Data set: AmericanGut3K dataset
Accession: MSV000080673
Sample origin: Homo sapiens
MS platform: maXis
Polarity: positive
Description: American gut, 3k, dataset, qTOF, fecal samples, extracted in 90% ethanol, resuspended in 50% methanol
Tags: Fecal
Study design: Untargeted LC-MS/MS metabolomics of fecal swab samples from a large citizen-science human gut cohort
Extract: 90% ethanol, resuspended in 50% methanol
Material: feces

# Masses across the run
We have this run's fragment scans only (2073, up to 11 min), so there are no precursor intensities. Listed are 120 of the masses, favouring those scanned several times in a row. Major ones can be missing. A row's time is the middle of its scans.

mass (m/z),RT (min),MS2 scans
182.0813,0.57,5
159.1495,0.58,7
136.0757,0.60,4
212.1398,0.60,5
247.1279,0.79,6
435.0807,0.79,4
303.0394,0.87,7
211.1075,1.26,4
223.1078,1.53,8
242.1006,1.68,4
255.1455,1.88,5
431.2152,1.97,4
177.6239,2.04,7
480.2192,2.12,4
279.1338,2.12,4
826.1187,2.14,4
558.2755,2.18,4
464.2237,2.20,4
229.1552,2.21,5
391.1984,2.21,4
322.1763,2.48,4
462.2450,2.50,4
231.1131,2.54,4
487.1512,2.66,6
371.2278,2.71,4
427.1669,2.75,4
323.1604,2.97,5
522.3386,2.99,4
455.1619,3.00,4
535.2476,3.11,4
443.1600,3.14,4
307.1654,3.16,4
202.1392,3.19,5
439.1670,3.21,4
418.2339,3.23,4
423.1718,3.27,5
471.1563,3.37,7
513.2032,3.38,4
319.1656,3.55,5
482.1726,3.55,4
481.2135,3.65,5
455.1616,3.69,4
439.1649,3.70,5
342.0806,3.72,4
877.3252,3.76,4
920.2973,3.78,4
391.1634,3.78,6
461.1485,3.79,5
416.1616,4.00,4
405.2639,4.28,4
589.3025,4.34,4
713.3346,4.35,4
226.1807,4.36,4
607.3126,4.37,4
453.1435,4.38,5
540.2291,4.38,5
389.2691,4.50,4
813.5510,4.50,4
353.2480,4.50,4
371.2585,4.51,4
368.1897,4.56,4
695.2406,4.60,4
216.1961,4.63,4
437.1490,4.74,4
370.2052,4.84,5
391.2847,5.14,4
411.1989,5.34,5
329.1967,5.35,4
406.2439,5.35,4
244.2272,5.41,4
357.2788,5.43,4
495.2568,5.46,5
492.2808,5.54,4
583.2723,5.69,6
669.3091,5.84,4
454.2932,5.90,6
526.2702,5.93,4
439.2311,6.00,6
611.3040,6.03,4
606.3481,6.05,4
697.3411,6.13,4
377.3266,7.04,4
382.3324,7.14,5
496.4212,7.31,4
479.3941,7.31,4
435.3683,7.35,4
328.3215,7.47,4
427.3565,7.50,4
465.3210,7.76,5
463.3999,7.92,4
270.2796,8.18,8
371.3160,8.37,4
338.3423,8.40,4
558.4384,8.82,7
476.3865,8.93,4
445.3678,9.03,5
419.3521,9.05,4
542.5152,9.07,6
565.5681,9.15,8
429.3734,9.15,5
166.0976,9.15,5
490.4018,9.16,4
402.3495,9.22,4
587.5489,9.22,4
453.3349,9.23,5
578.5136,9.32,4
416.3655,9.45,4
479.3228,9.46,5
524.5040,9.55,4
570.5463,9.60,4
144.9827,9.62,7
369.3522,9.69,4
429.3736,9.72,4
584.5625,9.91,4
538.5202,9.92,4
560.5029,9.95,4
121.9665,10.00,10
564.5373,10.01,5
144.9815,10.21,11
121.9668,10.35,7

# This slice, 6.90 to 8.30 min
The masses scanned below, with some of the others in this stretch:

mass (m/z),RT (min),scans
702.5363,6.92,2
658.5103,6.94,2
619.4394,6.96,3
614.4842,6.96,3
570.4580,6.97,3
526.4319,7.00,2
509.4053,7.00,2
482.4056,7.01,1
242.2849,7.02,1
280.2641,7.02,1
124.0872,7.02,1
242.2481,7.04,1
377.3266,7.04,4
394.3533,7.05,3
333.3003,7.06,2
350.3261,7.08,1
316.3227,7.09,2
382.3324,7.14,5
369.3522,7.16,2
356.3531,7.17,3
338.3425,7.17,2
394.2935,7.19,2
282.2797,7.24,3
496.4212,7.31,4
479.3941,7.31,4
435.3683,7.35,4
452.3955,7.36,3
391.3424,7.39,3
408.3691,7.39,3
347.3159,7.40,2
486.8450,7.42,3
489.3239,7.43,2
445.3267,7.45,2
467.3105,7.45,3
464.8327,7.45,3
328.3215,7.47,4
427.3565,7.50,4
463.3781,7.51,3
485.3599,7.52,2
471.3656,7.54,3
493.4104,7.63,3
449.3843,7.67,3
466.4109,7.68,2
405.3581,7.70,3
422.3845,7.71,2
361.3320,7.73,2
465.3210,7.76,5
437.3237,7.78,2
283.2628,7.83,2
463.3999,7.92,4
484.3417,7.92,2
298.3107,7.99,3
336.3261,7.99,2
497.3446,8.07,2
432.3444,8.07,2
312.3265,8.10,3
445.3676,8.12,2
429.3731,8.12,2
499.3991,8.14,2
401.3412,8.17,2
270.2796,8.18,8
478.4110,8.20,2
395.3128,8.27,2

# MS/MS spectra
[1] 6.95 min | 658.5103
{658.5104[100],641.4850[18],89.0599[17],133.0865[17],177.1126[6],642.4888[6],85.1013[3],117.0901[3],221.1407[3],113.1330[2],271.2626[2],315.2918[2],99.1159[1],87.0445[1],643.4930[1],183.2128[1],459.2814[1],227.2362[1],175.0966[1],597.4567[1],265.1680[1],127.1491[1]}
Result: [M+NH4]+ of C33H68O11; a weak lead is C13-Alcohol-10-ethoxylate, CCCCCCCCCCCCCOCCOCCOCCOCCOCCOCCOCCOCCOCCOCCO or something close to it. Confidence 0.52. Class: Organooxygen compounds.
Annotated peaks:
- 85.1013 C6H13+
- 87.0445 C4H7O2+
- 89.0599 C4H9O2+
- 113.1330 C8H17+
- 127.1491 C9H19+
- 133.0865 C6H13O3+
- 175.0966 C8H15O4+
- 177.1126 C8H17O4+
- 221.1407 C13H19NO2+•
- 227.2362 C15H31O+
- 271.2626 C17H35O2+
- 459.2814 C20H43O11+
- 597.4567 C31H65O10+ (loss of C2H7NO)
- 641.4850 C33H69O11+ (loss of NH3)
- 658.5104 C33H72NO11+ precursor
Structure candidates for C33H68O11 [M+NH4]+, most likely first:
- 0.40 C13-Alcohol-10-ethoxylate, CCCCCCCCCCCCCOCCOCCOCCOCCOCCOCCOCCOCCOCCOCCO
- 0.07 CC(C)CCCCCCCCCCOCCOCCOCCOCCOCCOCCOCCOCCOCCOCCO
- 0.53 something else

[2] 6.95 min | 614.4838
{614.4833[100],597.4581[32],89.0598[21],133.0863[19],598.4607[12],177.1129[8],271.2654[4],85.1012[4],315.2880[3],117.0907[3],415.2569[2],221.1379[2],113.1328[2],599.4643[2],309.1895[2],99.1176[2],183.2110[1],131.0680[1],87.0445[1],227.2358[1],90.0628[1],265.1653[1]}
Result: [M+NH4]+ of C31H64O10; a weak lead is CCCCCCCCCCCCCOCCOCCOCCOCCOCCOCCOCCOCCOCCO or something close to it. Confidence 0.51. Class: Organooxygen compounds.
Annotated peaks:
- 85.1012 C6H13+
- 89.0598 C4H9O2+
- 99.1176 C7H15+
- 113.1328 C8H17+
- 117.0907 C6H13O2+
- 133.0863 C6H13O3+
- 177.1129 C8H17O4+
- 183.2110 C13H27+
- 221.1379 C10H21O5+
- 597.4581 C31H65O10+ (loss of NH3)
- 614.4833 C31H68NO10+ precursor
Structure candidates for C31H64O10 [M+NH4]+, most likely first:
- 0.37 CCCCCCCCCCCCCOCCOCCOCCOCCOCCOCCOCCOCCOCCO
- 0.06 CC(C)CCCCCCCCCCOCCOCCOCCOCCOCCOCCOCCOCCOCCO
- 0.04 CCCCCCCCCCC(C)COCCOCCOCCOCCOCCOCCOCCOCCOCCO
- 0.53 something else

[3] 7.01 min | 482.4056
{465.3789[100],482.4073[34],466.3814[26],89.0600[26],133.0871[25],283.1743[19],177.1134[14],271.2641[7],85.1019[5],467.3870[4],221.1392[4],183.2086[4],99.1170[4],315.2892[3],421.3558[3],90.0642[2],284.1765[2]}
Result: Best ion formula, uncertain: C25H56NO7+. This ion alone may not settle the call. Confidence 0.70.
Annotated peaks:
- 85.1019 C6H13+
- 283.1743 C12H27O7+
- 465.3789 C25H53O7+ (loss of NH3)
- 482.4073 C25H56NO7+ precursor

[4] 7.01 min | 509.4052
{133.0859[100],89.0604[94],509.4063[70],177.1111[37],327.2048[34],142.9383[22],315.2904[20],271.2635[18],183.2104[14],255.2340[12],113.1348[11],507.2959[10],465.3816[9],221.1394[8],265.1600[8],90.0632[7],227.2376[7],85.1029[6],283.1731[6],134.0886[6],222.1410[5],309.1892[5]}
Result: Ion C27H57O8+, likely [M+H]+ of C27H56O8; structure open. Confidence 0.87.
Annotated peaks:
- 183.2104 C13H27+
- 227.2376 C15H31O+
- 271.2635 C17H35O2+
- 315.2904 C19H39O3+
- 465.3816 C25H53O7+ (loss of C2H4O)
- 509.4063 C27H57O8+ precursor
Structure candidates for C27H56O8 [M+H]+, most likely first:
- 0.27 CCCCCCCCCCCCCOCCOCCOCCOCCOCCOCCOCCO
- 0.11 CC(C)CCCCCCCCCCOCCOCCOCCOCCOCCOCCOCCO
- 0.62 something else

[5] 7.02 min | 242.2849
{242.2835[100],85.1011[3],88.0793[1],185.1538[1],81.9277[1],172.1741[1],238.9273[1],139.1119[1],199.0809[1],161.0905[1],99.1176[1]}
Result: The ion is C16H36N+.

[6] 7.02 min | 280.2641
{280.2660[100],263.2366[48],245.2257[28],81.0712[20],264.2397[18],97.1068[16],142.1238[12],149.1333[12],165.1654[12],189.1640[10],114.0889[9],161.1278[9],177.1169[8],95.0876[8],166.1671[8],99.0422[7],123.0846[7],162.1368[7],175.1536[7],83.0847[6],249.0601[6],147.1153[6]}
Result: Small ions: 149.1333 C11H17+.

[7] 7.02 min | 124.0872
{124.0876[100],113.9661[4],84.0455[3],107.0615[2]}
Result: Ion C6H10N3+, likely [M+H]+ of C6H9N3; structure open.

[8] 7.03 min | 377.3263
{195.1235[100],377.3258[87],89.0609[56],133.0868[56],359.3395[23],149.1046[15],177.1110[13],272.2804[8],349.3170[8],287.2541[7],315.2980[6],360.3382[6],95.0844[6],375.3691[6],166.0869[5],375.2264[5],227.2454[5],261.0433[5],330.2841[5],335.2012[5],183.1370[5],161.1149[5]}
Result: Ion C21H45O5+, likely [M+H]+ of C21H44O5; structure open. Confidence 0.81. Class: Organooxygen compounds.
Annotated peaks:
- 195.1235 C8H19O5+
- 377.3258 C21H45O5+ precursor
Structure candidates for C21H44O5 [M+H]+, most likely first:
- 0.38 2-[2-[2-(2-tridecoxyethoxy)ethoxy]ethoxy]ethanol, CCCCCCCCCCCCCOCCOCCOCCOCCO
- 0.05 2-[2-[2-[2-(11-methyldodecoxy)ethoxy]ethoxy]ethoxy]ethanol, CC(C)CCCCCCCCCCOCCOCCOCCOCCO
- 0.04 2-[2-[2-(2-tridecan-5-yloxyethoxy)ethoxy]ethoxy]ethanol, CCCCCCCCC(CCCC)OCCOCCOCCOCCO
- 0.03 2-[2-[2-(2-tridecan-6-yloxyethoxy)ethoxy]ethoxy]ethanol, CCCCCCCC(CCCCC)OCCOCCOCCOCCO
- 0.50 something else

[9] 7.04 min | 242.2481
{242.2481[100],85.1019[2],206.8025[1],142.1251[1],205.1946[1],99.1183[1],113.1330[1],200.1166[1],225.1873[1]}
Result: Best ion formula, uncertain: C15H32NO+.

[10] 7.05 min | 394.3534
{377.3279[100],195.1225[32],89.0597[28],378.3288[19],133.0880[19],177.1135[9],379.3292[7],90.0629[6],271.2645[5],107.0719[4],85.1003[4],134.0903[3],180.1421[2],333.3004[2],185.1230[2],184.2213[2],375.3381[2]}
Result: Comes out with scan 8, and the two masses fit one molecule, C21H44O5, as [M+H]+ there and [M+NH4]+ here. The ion is then C21H48NO5+.
Annotated peaks:
- 195.1225 C8H19O5+
- 377.3279 C21H45O5+ (loss of NH3)

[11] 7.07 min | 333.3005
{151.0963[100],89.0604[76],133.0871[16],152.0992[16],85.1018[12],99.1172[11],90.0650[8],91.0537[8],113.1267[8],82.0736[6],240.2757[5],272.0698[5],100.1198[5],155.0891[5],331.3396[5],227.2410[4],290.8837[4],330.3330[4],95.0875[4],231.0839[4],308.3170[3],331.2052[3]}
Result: Ion C19H41O4+, likely [M+H]+ of C19H40O4; structure open. A better scan would help confirm this. Confidence 0.89.
Annotated peaks:
- 85.1018 C6H13+
- 91.0537 C7H7+
- 99.1172 C7H15+
- 151.0963 C6H15O4+
Structure candidates for C19H40O4 [M+H]+, most likely first:
- 0.31 2-[2-(2-tridecoxyethoxy)ethoxy]ethanol, CCCCCCCCCCCCCOCCOCCOCCO
- 0.04 2-[2-[2-(2-pentyloctoxy)ethoxy]ethoxy]ethanol, CCCCCCC(CCCCC)COCCOCCOCCO
- 0.03 2-[2-(2-tridecan-5-yloxyethoxy)ethoxy]ethanol, CCCCCCCCC(CCCC)OCCOCCOCCO
- 0.03 1-[2-[2-(2-hexoxyethoxy)ethoxy]ethoxy]heptane, CCCCCCCOCCOCCOCCOCCCCCC
- 0.03 2-[2-(2-tridecan-6-yloxyethoxy)ethoxy]ethanol, CCCCCCCC(CCCCC)OCCOCCOCCO
- 0.56 something else

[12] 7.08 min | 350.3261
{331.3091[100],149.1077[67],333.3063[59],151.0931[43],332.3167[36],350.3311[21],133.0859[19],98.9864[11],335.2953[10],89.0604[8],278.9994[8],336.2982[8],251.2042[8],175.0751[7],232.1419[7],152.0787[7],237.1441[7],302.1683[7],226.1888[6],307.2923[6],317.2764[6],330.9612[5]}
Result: Elutes with scan 11, and together they fit one molecule, C19H40O4, as [M+H]+ there and [M+NH4]+ here. The ion is then C19H44NO4+.

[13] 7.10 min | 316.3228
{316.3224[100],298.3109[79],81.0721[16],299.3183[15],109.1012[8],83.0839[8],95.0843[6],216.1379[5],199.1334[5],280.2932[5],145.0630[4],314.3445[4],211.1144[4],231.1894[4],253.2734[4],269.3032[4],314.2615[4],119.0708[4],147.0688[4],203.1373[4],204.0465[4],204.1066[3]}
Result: Ion C19H42NO2+, likely [M+H]+ of C19H41NO2; structure open. A better scan would help confirm this. Confidence 0.72.
Annotated peaks:
- 109.1012 C8H13+
- 298.3109 C19H40NO+ (loss of H2O)
- 316.3224 C19H42NO2+ precursor

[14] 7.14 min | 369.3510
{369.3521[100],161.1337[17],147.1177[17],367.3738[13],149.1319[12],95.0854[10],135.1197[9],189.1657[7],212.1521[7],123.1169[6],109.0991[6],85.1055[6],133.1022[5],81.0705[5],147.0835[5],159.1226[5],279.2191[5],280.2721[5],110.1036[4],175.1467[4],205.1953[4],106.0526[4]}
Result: Best ion formula, uncertain: C27H45+.

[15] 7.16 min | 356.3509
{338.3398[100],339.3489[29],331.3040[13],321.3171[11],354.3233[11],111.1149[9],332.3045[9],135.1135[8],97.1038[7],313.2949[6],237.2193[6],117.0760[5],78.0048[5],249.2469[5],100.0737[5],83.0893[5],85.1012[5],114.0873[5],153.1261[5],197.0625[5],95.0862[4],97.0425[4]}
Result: The ion is C22H46NO2+. A better scan would help confirm this.

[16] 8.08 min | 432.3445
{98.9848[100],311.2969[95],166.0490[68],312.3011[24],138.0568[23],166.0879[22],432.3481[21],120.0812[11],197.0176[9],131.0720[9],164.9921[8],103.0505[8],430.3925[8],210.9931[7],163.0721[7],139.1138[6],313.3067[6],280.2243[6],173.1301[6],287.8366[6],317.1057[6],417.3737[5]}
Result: Best ion formula, uncertain: C25H47NNaO3+. This ion alone may not settle the call.

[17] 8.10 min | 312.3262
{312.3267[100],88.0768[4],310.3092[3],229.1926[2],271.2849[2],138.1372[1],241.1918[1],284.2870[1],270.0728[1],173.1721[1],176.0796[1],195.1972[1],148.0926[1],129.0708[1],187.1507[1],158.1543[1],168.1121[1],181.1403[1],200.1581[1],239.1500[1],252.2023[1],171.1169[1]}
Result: The ion is C20H42NO+. A better scan would help confirm this.

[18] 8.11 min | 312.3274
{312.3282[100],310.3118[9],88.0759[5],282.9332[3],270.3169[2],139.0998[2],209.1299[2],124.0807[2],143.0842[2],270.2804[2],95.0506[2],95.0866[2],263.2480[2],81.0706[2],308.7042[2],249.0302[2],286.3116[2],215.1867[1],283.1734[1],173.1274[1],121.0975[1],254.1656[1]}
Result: The ion is C20H42NO+. A better scan would help confirm this.

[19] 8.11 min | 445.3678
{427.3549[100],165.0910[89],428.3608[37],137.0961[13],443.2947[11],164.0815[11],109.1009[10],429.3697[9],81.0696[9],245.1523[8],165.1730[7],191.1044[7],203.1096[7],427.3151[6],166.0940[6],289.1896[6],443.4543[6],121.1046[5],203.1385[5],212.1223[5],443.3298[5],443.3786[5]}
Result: The ion is C29H49O3+. A better scan would help confirm this.

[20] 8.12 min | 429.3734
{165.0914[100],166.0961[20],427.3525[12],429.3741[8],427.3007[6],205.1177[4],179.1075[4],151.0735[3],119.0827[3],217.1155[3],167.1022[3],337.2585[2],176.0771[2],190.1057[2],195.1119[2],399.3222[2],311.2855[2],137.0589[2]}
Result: The ion is C29H49O2+. A better scan would help confirm this. Confidence 0.96.
Annotated peaks:
- 165.0914 C10H13O2+
- 179.1075 C11H15O2+
- 429.3741 C29H49O2+ precursor

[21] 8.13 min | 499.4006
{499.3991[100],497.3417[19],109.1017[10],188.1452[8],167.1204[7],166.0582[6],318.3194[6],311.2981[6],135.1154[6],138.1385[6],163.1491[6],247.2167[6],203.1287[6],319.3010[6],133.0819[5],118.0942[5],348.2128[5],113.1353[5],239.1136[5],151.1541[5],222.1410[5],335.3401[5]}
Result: Small ions: 163.1491 C12H19+, 109.1017 C8H13+.

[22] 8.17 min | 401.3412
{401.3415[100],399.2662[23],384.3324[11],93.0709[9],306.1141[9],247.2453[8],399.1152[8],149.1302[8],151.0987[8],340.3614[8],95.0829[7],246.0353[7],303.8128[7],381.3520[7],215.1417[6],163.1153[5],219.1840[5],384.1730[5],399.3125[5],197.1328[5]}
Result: Best ion formula, uncertain: C27H45O2+. A better scan would help confirm this.

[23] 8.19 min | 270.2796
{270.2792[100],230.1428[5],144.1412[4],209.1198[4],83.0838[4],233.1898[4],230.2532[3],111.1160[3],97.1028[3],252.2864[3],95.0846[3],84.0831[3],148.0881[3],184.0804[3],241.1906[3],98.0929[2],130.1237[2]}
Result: Best ion formula, uncertain: C17H36NO+. A better scan would help confirm this.

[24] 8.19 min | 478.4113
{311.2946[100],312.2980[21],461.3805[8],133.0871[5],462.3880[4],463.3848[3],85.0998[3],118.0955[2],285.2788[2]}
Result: The ion is C26H56NO6+. Some main peaks are unassigned, so the spectrum may be mixed.

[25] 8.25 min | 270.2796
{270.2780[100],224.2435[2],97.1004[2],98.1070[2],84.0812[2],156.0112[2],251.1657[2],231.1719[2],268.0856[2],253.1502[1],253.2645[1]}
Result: Best ion formula, uncertain: C17H36NO+.

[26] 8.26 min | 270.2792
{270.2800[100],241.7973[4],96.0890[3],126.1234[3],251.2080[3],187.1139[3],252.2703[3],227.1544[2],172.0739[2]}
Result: Best ion formula, uncertain: C17H36NO+.

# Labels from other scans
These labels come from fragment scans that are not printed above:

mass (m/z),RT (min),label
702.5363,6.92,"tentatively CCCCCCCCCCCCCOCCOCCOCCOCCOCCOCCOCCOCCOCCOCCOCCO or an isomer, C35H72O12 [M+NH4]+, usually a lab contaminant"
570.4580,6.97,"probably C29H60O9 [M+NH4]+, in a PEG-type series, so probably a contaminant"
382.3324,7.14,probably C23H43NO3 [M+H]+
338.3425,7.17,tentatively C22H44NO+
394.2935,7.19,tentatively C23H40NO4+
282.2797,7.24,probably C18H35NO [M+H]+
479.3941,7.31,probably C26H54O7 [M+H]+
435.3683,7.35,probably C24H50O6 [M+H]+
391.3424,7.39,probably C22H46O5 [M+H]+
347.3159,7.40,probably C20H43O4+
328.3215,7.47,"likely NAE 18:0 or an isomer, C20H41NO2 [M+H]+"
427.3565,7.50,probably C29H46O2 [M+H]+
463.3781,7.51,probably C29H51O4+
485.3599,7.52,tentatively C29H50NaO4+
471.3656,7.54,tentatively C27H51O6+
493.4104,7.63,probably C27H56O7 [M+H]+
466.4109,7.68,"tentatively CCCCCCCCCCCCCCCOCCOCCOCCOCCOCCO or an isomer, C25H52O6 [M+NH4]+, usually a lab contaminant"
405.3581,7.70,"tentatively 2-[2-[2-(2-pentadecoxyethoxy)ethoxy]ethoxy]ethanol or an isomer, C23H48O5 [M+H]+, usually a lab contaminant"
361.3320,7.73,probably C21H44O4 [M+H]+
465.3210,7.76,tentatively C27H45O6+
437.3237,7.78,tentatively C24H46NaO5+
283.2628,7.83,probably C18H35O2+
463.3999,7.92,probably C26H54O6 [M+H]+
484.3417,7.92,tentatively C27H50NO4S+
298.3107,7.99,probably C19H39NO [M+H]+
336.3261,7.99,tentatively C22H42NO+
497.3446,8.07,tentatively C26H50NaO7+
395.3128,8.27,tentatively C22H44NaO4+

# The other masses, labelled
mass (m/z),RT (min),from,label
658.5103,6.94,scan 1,"tentatively C13-Alcohol-10-ethoxylate or an isomer, C33H68O11 [M+NH4]+, usually a lab contaminant"
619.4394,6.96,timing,"probably [M+Na]+ of the molecule that gives 614.4842 (tentatively CCCCCCCCCCCCCOCCOCCOCCOCCOCCOCCOCCOCCOCCO or an isomer), usually a lab contaminant"
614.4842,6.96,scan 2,"tentatively CCCCCCCCCCCCCOCCOCCOCCOCCOCCOCCOCCOCCOCCO or an isomer, C31H64O10 [M+NH4]+, usually a lab contaminant"
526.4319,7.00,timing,probably [M+NH4]+ of the molecule that gives 509.4053 (C27H56O8)
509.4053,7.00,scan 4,probably C27H56O8 [M+H]+
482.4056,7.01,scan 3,"tentatively C25H56NO7+, in a PEG-type series, so probably a contaminant"
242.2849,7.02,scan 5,probably C16H36N+
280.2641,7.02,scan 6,unknown
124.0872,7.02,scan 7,probably C6H9N3 [M+H]+
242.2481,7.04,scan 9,tentatively C15H32NO+
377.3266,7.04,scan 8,probably C21H44O5 [M+H]+
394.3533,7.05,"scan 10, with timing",probably [M+NH4]+ of the molecule that gives 377.3266 (C21H44O5)
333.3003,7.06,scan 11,probably C19H40O4 [M+H]+
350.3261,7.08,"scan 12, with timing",probably [M+NH4]+ of the molecule that gives 333.3003 (C19H40O4)
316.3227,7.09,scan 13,probably C19H41NO2 [M+H]+
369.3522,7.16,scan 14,tentatively C27H45+
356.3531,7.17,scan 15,probably C22H46NO2+
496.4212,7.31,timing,probably [M+NH4]+ of the molecule that gives 479.3941 (C26H54O7)
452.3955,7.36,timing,probably [M+NH4]+ of the molecule that gives 435.3683 (C24H50O6)
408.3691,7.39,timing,probably [M+NH4]+ of the molecule that gives 391.3424 (C22H46O5)
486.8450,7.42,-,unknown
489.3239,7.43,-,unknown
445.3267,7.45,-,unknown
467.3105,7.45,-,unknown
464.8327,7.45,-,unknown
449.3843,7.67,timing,"probably [M+H]+ of the molecule that gives 466.4109 (tentatively CCCCCCCCCCCCCCCOCCOCCOCCOCCOCCO or an isomer), usually a lab contaminant"
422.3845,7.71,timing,"probably [M+NH4]+ of the molecule that gives 405.3581 (C23H48O5), usually a lab contaminant"
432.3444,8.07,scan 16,tentatively C25H47NNaO3+
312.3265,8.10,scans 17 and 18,probably C20H42NO+
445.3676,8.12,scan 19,probably C29H49O3+
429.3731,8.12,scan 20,probably C29H49O2+
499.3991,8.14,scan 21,unknown
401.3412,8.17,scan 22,tentatively C27H45O2+
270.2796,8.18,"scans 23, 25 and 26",tentatively C17H36NO+
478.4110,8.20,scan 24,probably C26H56NO6+ (the spectrum may be mixed)

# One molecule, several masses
- At 6.96 min, 2 masses probably come from one molecule, tentatively CCCCCCCCCCCCCOCCOCCOCCOCCOCCOCCOCCOCCOCCO or an isomer (C31H64O10), usually a lab contaminant: 614.4842 [M+NH4]+ and 619.4394 [M+Na]+.
- At 7.00 min, 2 masses probably come from one molecule, C27H56O8: 509.4053 [M+H]+ and 526.4319 [M+NH4]+.
- At 7.04 min, 2 masses probably come from one molecule, C21H44O5: 377.3266 [M+H]+ and 394.3533 [M+NH4]+.
- At 7.06 min, 2 masses probably come from one molecule, C19H40O4: 333.3003 [M+H]+ and 350.3261 [M+NH4]+.
- At 7.31 min, 2 masses probably come from one molecule, C26H54O7: 479.3941 [M+H]+ and 496.4212 [M+NH4]+.
- At 7.35 min, 2 masses probably come from one molecule, C24H50O6: 435.3683 [M+H]+ and 452.3955 [M+NH4]+.
- At 7.39 min, 2 masses probably come from one molecule, C22H46O5: 391.3424 [M+H]+ and 408.3691 [M+NH4]+.
- At 7.68 min, 2 masses probably come from one molecule, tentatively CCCCCCCCCCCCCCCOCCOCCOCCOCCOCCO or an isomer (C25H52O6), usually a lab contaminant: 466.4109 [M+NH4]+ and 449.3843 [M+H]+.
- At 7.70 min, 2 masses probably come from one molecule, tentatively 2-[2-[2-(2-pentadecoxyethoxy)ethoxy]ethoxy]ethanol or an isomer (C23H48O5), usually a lab contaminant: 405.3581 [M+H]+ and 422.3845 [M+NH4]+.